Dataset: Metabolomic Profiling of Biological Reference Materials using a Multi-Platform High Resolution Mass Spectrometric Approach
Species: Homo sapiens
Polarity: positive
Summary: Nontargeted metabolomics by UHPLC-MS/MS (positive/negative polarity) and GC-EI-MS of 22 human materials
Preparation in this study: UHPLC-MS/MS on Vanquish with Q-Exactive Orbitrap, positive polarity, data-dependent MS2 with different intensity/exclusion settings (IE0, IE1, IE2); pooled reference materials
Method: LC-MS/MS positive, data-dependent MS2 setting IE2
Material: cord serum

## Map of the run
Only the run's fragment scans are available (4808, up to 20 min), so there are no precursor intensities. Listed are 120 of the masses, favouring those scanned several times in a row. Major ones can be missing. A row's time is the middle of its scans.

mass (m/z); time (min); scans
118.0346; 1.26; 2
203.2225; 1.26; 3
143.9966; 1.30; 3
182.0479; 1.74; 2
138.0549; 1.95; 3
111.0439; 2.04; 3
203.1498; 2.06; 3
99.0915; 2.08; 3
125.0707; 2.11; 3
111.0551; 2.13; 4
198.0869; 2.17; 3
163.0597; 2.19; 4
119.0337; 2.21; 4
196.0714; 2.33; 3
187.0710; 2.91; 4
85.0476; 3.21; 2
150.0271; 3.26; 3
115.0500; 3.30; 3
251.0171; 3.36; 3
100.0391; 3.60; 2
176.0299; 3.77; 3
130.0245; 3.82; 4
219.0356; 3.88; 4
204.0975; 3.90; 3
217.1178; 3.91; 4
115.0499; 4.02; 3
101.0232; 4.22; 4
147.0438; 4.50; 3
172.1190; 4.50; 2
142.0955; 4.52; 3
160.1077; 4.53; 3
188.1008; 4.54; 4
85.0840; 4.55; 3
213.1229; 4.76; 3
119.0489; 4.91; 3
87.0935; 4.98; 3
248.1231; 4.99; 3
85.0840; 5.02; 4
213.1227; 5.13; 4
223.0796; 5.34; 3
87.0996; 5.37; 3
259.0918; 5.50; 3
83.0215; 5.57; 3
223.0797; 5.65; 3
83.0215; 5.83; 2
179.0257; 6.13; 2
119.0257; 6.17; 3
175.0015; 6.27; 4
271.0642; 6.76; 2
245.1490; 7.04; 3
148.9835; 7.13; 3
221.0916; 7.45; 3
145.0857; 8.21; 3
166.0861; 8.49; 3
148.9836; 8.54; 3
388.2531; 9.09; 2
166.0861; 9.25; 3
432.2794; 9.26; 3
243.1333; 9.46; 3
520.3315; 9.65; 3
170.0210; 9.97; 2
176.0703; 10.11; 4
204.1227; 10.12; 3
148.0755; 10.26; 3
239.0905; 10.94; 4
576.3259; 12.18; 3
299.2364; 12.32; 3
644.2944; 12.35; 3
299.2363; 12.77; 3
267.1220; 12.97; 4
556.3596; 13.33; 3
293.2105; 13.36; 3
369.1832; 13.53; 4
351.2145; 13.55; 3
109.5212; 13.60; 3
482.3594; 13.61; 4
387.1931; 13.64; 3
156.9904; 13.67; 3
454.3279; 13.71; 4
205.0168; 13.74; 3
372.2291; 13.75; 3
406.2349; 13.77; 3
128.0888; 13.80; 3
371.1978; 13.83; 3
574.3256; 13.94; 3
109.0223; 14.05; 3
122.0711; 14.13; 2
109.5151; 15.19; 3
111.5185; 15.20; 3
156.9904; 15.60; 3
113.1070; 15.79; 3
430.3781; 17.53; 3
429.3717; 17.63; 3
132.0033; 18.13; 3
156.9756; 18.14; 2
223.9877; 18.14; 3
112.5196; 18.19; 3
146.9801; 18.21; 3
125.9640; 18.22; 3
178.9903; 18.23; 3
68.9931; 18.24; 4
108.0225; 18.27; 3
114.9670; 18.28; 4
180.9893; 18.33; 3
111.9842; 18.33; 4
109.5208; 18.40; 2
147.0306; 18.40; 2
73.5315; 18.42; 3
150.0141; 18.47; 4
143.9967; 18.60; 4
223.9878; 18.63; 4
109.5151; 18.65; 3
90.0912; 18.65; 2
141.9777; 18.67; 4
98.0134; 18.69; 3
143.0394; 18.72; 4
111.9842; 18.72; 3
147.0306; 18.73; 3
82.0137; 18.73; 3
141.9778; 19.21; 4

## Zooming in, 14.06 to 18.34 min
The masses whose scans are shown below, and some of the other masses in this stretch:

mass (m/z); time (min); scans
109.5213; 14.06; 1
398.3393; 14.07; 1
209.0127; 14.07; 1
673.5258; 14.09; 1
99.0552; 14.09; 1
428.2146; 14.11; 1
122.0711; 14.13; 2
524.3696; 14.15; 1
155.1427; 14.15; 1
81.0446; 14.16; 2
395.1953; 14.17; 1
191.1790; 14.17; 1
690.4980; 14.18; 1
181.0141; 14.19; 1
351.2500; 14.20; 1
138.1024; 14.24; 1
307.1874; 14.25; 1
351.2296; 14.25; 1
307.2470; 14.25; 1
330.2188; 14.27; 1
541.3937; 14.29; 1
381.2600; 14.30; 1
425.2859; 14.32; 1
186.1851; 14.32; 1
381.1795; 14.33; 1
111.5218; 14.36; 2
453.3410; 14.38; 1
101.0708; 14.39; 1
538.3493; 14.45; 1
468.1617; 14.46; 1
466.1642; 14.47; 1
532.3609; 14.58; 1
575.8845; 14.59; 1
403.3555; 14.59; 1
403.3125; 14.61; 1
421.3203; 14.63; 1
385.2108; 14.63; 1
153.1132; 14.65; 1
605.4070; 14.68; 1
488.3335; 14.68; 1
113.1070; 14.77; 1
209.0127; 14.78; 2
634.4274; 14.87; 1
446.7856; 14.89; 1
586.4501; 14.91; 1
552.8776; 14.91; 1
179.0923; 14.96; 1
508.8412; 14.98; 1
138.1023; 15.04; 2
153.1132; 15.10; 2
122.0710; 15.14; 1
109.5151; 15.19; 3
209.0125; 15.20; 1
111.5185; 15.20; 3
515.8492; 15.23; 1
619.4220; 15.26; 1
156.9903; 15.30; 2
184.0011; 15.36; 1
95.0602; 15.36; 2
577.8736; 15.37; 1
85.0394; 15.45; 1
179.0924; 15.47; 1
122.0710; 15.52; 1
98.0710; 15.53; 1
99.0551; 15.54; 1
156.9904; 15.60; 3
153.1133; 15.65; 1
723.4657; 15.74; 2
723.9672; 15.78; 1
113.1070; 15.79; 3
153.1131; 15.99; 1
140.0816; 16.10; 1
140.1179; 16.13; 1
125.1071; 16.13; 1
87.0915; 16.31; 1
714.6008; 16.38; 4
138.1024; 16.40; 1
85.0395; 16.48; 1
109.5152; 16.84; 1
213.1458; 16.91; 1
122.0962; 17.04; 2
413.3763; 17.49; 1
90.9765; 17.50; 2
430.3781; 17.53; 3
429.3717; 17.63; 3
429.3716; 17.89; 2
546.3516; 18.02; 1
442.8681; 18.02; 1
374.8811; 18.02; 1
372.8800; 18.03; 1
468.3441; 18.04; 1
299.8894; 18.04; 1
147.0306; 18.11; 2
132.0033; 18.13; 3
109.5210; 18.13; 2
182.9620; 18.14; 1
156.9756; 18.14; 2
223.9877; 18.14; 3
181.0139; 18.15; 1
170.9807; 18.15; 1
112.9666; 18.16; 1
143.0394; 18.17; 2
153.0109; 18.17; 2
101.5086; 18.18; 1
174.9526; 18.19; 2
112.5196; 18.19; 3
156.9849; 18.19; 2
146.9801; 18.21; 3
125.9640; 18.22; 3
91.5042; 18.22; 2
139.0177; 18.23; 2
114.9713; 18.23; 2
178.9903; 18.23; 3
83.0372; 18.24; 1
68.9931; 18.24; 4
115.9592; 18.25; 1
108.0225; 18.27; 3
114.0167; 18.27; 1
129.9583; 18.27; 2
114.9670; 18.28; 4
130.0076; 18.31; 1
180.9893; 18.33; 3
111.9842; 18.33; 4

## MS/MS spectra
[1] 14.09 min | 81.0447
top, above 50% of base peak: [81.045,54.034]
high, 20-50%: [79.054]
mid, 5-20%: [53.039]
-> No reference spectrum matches. No formula scored well. Neutral losses: HCN to 54.034. Small ions: 54.034 C3H4N+, 53.039 C4H5+.

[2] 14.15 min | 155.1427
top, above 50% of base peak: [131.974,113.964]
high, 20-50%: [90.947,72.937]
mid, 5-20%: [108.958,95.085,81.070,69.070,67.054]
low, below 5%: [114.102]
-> Ion C10H19O+, likely [M+H]+ of C10H18O; structure open. Some main peaks are unassigned, so the spectrum may be mixed.

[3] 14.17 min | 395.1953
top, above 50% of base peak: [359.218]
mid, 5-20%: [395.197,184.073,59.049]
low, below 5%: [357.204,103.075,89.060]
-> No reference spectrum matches. No formula scored well. Neutral losses: HCl to 359.218. Small ions: 59.049 C3H7O+.

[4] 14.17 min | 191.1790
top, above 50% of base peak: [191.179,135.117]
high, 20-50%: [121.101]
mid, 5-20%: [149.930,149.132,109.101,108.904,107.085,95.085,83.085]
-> Composition C14H23+; not identified further.

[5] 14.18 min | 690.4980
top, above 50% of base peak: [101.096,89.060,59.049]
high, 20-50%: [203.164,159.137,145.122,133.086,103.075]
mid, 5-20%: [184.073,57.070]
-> Ion C33H72NO13+, likely [M+NH4]+ of C33H68O13; structure open. Likely class: Organooxygen compounds.

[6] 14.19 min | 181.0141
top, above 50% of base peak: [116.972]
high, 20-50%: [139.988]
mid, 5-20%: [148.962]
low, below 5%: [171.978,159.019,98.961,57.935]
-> Likely inorganic or metal-containing ion.

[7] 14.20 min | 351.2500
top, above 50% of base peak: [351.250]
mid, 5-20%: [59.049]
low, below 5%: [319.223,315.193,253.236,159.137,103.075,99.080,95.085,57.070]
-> Tentative composition C19H36NaO4+.
Ranked candidates for C19H36O4 [M+Na]+:
  CCCCC(CC)CC1(CC)CC(CC)C(CC(=O)OC)OO1, p=0.14
  methyl 8-acetyloxyhexadecanoate, CCCCCCCCC(CCCCCCC(=O)OC)OC(C)=O, p=0.03
  other, p=0.83

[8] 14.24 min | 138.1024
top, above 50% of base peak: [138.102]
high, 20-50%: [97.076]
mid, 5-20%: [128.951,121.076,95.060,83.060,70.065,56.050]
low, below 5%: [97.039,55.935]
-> Composition C7H12N3+; not identified further.

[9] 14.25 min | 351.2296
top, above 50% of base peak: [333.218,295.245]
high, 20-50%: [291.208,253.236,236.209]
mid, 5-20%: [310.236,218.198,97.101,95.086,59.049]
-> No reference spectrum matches. No formula scored well. Neutral losses: H2O to 333.218, C2H4O2 to 291.208. Small ions: 97.101 C7H13+, 95.086 C7H11+, 59.049 C3H7O+.

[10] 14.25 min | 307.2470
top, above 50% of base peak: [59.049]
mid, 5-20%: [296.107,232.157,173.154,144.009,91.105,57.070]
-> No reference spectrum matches. Formula candidates: C16H35O5+, score 0.59. Top candidate: [M+H]+ of C16H34O5. Small ions: 59.049 C3H7O+, 57.070 C4H9+.

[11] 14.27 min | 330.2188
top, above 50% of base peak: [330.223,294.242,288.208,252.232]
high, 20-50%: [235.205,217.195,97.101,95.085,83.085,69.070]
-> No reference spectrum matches. No formula scored well. Neutral losses: HCl to 294.242, C2H2O to 288.208. Small ions: 97.101 C7H13+, 95.085 C7H11+, 83.085 C6H11+, 69.070 C5H9+.

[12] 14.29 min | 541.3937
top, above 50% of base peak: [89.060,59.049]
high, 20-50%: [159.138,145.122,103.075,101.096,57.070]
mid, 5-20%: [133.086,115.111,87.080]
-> Tentative composition C27H57O10+.

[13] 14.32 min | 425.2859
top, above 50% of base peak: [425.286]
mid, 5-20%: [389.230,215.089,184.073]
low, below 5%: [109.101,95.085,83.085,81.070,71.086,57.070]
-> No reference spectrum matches. No formula scored well. Small ions: 109.101 C8H13+, 95.085 C7H11+, 83.085 C6H11+, 71.086 C5H11+, 57.070 C4H9+.

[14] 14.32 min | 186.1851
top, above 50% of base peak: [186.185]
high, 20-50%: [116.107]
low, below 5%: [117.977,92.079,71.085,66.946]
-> Ion C11H24NO+, likely [M+H]+ of C11H23NO; structure open.

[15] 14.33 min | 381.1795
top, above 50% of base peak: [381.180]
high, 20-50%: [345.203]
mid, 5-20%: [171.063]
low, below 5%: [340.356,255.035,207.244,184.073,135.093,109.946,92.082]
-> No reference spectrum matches. No formula scored well. Neutral losses: HCl to 345.203.

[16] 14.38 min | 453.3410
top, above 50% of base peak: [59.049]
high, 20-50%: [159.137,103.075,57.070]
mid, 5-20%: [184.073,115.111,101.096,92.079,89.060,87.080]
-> Ion C23H49O8+, likely [M+H]+ of C23H48O8; structure open. Likely class: Organooxygen compounds.
Ranked candidates for C23H48O8 [M+H]+:
  CCCCOCCCOCCOCCOCCOCCOCCOCCOCCCC (in silico), p=0.08
  CCCCCOCCOCCOCCOCCOCCOCCOCCOCCCC, p=0.04
  CCOCC(C)OCC(C)OCC(C)OCC(C)OCC(C)OCC(C)OCC(C)O, p=0.03
  other, p=0.85

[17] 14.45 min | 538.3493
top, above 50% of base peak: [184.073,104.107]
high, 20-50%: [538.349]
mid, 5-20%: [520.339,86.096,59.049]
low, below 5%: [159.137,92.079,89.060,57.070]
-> Probably LPC 18:1;O, C26H52NO8P, as [M+H]+.

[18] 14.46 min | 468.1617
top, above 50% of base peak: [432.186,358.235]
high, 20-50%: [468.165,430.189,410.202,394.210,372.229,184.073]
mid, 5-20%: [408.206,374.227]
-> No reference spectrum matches. No formula scored well. Neutral losses: HCl to 432.186.

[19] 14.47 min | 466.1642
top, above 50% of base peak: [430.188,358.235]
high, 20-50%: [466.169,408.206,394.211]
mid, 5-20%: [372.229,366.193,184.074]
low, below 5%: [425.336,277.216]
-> Tentative composition C20H36Cl3NNaO3+. This ion alone may not settle the call.

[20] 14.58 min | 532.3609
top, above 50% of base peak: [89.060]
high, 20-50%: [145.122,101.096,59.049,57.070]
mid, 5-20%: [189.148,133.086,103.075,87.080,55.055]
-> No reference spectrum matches. No formula scored well. Small ions: 145.122 C8H17O2+, 101.096 C6H13O+, 89.060 C4H9O2+, 59.049 C3H7O+, 57.070 C4H9+.

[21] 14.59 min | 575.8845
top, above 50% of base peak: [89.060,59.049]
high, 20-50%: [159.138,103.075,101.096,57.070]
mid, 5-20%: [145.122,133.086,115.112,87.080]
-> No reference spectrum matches. No formula scored well. Small ions: 159.138 C9H19O2+, 101.096 C6H13O+, 89.060 C4H9O2+, 59.049 C3H7O+, 57.070 C4H9+.

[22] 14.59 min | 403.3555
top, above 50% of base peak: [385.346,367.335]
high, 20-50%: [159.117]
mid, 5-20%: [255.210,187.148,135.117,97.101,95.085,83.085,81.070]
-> Ion C27H47O2+, likely [M+H]+ of C27H46O2; structure open. Likely class: Steroids and steroid derivatives.
Ranked candidates for C27H46O2 [M+H]+:
  CC(C)CCCC(C)C1CCC2C3CC4OC45CC(O)CCC5(C)C3CCC12C, p=0.16
  4beta-hydroxy-cholesterol (LMST01010014), CC(C)CCCC(C)C1CCC2C3CC=C4C(O)C(O)CCC4(C)C3CCC12C, p=0.12
  5Alpha-Cholestan-3Beta-Ol-6-One, CC(C)CCCC(C)C1CCC2C3CC(=O)C4CC(O)CCC4(C)C3CCC12C, p=0.07
  CC(C)CCCC(C)C1CC(O)C2C3=C(CCC12C)C1(C)CCC(O)CC1CC3, p=0.05
  CC(C)CCCC(C)C1CCC2C3CC(=O)C4CCC(O)CC4(C)C3CCC12C, p=0.03
  other, p=0.57

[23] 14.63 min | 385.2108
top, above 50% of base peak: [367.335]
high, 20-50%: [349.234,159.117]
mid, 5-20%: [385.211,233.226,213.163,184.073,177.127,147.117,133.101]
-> Tentative composition C22H29N2O4+. The call may need more than this one scan.

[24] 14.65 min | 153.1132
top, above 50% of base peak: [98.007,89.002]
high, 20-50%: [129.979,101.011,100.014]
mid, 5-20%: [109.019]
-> Composition C7H13N4+; not identified further. This scan alone may not settle the call. Some main peaks are unassigned, so the spectrum may be mixed.

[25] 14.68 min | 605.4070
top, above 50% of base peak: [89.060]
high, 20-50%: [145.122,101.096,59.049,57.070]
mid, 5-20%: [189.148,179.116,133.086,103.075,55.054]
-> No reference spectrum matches. No formula scored well. Small ions: 145.122 C8H17O2+, 101.096 C6H13O+, 89.060 C4H9O2+, 59.049 C3H7O+, 57.070 C4H9+.

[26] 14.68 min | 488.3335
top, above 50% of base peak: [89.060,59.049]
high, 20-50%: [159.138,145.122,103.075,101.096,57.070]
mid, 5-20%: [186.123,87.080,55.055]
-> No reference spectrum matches. No formula scored well. Small ions: 159.138 C9H19O2+, 101.096 C6H13O+, 89.060 C4H9O2+, 59.049 C3H7O+, 57.070 C4H9+.

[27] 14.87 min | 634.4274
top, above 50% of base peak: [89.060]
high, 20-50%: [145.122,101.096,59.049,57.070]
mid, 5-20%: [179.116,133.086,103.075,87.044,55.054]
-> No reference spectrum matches. No formula scored well. Small ions: 145.122 C8H17O2+, 101.096 C6H13O+, 89.060 C4H9O2+, 59.049 C3H7O+, 57.070 C4H9+.

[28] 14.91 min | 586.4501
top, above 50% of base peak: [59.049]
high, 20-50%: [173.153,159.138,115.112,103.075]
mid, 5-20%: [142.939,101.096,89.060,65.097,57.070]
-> Ion C29H64NO10+, likely [M+NH4]+ of C29H60O10; structure open. Likely class: Organooxygen compounds.

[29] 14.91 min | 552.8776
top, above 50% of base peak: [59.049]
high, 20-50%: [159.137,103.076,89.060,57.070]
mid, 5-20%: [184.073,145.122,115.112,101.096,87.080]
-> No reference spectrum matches. No formula scored well. Small ions: 103.076 C5H11O2+, 101.096 C6H13O+, 89.060 C4H9O2+, 59.049 C3H7O+, 57.070 C4H9+.

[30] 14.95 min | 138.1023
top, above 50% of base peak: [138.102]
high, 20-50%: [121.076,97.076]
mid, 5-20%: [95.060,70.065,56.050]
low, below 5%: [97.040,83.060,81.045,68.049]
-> Composition C7H12N3+; not identified further.

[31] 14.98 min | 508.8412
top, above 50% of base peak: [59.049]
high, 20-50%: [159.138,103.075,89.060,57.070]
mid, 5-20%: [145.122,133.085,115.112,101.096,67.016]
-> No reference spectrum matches. No formula scored well. Small ions: 159.138 C9H19O2+, 103.075 C5H11O2+, 89.060 C4H9O2+, 59.049 C3H7O+, 57.070 C4H9+.

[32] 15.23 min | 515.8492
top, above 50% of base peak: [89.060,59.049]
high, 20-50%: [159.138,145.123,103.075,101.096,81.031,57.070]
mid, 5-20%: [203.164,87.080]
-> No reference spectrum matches. No formula scored well. Small ions: 159.138 C9H19O2+, 101.096 C6H13O+, 89.060 C4H9O2+, 59.049 C3H7O+, 57.070 C4H9+.

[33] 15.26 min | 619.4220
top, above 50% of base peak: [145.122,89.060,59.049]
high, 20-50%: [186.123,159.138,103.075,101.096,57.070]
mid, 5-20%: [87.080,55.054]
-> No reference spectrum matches. No formula scored well. Small ions: 145.122 C8H17O2+, 101.096 C6H13O+, 89.060 C4H9O2+, 59.049 C3H7O+, 57.070 C4H9+.

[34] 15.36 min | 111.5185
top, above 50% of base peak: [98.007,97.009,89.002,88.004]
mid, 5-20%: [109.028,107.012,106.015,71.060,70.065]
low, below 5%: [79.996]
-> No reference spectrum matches. No formula scored well.

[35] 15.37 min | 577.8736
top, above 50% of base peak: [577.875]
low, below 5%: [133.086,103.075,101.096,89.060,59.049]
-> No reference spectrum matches. No formula scored well. Small ions: 133.086 C6H13O3+, 101.096 C6H13O+, 89.060 C4H9O2+, 59.049 C3H7O+.

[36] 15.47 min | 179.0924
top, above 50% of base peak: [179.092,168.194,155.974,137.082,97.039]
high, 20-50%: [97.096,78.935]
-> Tentative composition C8H11N4O+.

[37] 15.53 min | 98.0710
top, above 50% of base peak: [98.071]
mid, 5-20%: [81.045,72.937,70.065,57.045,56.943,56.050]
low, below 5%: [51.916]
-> Composition C4H8N3+; not identified further. This scan alone may not settle the call.

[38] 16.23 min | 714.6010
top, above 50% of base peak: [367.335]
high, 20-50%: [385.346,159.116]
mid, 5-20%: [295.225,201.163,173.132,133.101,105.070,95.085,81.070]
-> Ion C45H80NO5+, likely [M+NH4]+ of C45H76O5; structure open. Likely class: Steroids and steroid derivatives.

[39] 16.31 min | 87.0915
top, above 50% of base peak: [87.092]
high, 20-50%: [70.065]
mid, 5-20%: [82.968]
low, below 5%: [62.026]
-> Ion C4H11N2+, likely [M+H]+ of C4H10N2; structure open. Likely class: Organonitrogen compounds.
Ranked candidates for C4H10N2 [M+H]+:
  3-iminobutan-2-amine, CC(=N)C(C)N, p=0.26
  2-methylcyclopropane-1,1-diamine, CC1CC1(N)N, p=0.05
  but-3-ene-2,2-diamine, C=CC(C)(N)N, p=0.04
  other, p=0.65

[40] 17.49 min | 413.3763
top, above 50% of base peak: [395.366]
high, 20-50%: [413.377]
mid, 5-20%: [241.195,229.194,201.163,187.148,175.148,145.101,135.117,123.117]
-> Composition C29H49O+; not identified further. Likely class: Steroids and steroid derivatives.
Ranked candidates for C29H48O [M+H]+:
  4,4-dimethyl-8,14-cholestadien-3beta-ol, CC(C)CCCC(C)C1CC=C2C3=C(CCC21C)C1(C)CCC(O)C(C)(C)C1CC3, p=0.17
  Conicasterol, C=C1C(O)CCC2(C)C1CCC1=C3CCC(C(C)CCC(C)C(C)C)C3(C)CCC12, p=0.06
  CC(C)CCCC(C)C1CCC2(C)C3=CCC4C(C)C(O)CCC4(C)C3=CCC12C, p=0.05
  C=C1C(=CC=C2CCCC3(C)C2CCC3C(C)CCCC(C)C)CC(O)CC1(C)C, p=0.04
  other, p=0.68

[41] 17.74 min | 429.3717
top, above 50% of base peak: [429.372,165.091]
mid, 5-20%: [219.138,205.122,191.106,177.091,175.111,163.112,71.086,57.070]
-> Composition C29H49O2+; not identified further. Likely class: Prenol lipids.

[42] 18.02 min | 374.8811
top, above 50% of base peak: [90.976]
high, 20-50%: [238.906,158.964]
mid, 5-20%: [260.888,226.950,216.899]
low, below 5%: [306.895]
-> Likely inorganic or metal-containing ion.

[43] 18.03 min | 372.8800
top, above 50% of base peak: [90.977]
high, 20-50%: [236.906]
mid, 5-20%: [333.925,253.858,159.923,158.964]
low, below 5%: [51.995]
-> Likely inorganic or metal-containing ion.

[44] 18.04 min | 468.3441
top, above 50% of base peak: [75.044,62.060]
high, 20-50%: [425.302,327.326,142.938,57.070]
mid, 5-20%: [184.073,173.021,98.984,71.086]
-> Composition C23H51NO6P+; not identified further. Likely class: Glycerophospholipids.

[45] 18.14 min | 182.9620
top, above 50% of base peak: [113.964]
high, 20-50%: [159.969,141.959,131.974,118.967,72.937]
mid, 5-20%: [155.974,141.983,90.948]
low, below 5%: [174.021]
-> Likely inorganic or metal-containing ion.

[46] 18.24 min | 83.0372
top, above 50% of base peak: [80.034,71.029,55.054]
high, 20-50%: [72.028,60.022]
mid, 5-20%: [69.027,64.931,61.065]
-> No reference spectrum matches. No formula scored well.

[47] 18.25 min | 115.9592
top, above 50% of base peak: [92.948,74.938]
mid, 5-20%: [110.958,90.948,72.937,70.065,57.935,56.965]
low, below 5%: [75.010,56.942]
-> Likely inorganic or metal-containing ion.

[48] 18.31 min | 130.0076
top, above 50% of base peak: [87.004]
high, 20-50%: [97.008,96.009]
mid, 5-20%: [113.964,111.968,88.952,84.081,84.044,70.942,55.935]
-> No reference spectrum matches. No formula scored well.

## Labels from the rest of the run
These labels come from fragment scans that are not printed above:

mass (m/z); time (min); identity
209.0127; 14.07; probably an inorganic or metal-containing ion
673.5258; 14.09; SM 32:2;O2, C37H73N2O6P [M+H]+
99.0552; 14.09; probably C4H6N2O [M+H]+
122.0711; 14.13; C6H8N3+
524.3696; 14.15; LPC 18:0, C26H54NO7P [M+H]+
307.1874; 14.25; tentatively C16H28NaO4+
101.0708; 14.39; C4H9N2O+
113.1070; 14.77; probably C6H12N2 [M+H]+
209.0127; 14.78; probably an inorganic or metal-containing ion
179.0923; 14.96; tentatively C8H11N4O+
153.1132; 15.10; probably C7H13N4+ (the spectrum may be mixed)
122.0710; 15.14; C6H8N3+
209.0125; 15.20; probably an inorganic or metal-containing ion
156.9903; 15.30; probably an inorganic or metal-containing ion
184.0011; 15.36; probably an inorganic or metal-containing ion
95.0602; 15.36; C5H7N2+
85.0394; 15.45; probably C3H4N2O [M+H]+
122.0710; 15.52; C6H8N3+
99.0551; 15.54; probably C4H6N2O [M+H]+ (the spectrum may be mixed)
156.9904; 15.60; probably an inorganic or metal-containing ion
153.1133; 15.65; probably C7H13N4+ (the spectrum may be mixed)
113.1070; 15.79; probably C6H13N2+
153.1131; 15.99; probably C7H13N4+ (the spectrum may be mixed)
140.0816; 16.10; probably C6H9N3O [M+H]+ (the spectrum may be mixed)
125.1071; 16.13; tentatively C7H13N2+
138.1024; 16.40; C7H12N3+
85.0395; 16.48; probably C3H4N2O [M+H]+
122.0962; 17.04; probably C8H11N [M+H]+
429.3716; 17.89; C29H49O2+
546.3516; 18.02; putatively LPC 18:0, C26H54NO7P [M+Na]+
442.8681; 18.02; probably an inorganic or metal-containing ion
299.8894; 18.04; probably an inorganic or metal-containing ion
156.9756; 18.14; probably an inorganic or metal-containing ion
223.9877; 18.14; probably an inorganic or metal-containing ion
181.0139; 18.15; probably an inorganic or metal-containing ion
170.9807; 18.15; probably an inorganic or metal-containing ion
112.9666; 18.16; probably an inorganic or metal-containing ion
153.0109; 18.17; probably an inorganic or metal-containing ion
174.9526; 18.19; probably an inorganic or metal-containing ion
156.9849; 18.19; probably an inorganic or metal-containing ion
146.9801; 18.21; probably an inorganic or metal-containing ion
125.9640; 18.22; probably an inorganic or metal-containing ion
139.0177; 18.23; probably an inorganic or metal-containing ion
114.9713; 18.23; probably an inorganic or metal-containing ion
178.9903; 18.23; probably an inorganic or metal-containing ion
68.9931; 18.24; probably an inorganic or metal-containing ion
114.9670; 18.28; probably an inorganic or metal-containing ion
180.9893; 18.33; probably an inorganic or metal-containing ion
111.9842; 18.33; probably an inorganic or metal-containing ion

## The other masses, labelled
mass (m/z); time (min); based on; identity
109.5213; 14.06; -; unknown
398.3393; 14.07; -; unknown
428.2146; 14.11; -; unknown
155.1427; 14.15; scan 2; probably C10H18O [M+H]+ (the spectrum may be mixed)
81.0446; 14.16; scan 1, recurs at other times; unknown (perhaps background, or a peak's tail)
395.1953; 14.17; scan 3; unknown
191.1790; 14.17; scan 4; C14H23+
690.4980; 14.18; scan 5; probably C33H68O13 [M+NH4]+
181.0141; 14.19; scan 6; probably an inorganic or metal-containing ion
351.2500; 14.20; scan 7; tentatively C19H36NaO4+
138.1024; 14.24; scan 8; C7H12N3+
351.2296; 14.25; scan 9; unknown
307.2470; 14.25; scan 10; unknown
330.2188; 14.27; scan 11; unknown
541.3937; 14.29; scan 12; tentatively C27H57O10+
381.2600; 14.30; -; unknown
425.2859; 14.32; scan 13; unknown
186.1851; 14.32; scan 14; probably C11H23NO [M+H]+
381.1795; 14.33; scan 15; unknown
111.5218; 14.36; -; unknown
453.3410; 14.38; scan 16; probably C23H48O8 [M+H]+
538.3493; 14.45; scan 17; likely LPC 18:1;O, C26H52NO8P [M+H]+
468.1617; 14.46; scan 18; unknown
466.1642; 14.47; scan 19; tentatively C20H36Cl3NNaO3+
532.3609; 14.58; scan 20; unknown
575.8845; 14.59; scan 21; unknown
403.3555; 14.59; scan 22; probably C27H46O2 [M+H]+
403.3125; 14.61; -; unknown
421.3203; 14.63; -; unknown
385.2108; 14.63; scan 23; tentatively C22H29N2O4+
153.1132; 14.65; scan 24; probably C7H13N4+ (the spectrum may be mixed)
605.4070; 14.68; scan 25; unknown
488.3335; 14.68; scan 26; unknown
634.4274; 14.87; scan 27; unknown
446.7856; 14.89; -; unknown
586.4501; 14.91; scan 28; probably C29H60O10 [M+NH4]+
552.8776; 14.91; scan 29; unknown
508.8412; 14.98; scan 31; unknown
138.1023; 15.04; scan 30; C7H12N3+
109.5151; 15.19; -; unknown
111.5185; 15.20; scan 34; unknown
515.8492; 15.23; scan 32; unknown
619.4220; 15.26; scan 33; unknown
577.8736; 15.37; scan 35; unknown
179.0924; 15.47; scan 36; tentatively C8H11N4O+
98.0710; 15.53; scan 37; probably C4H8N3+
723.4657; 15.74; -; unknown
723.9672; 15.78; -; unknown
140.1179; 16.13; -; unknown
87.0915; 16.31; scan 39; probably C4H10N2 [M+H]+
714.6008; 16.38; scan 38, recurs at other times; probably C45H76O5 [M+NH4]+ (perhaps background, or a peak's tail)
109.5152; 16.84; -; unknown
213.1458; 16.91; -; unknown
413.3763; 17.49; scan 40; C29H49O+
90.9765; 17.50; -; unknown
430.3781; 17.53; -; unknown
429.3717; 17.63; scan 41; C29H49O2+
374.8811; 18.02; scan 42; probably an inorganic or metal-containing ion
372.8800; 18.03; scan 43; probably an inorganic or metal-containing ion
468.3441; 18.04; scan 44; C23H51NO6P+
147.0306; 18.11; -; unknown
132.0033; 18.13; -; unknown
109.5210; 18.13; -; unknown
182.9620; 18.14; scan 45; probably an inorganic or metal-containing ion
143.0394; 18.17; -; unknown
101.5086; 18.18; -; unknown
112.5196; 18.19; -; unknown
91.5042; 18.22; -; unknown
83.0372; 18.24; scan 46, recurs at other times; unknown (perhaps background, or a peak's tail)
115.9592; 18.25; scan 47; probably an inorganic or metal-containing ion
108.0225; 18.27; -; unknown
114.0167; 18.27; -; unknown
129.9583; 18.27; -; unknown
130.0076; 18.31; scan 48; unknown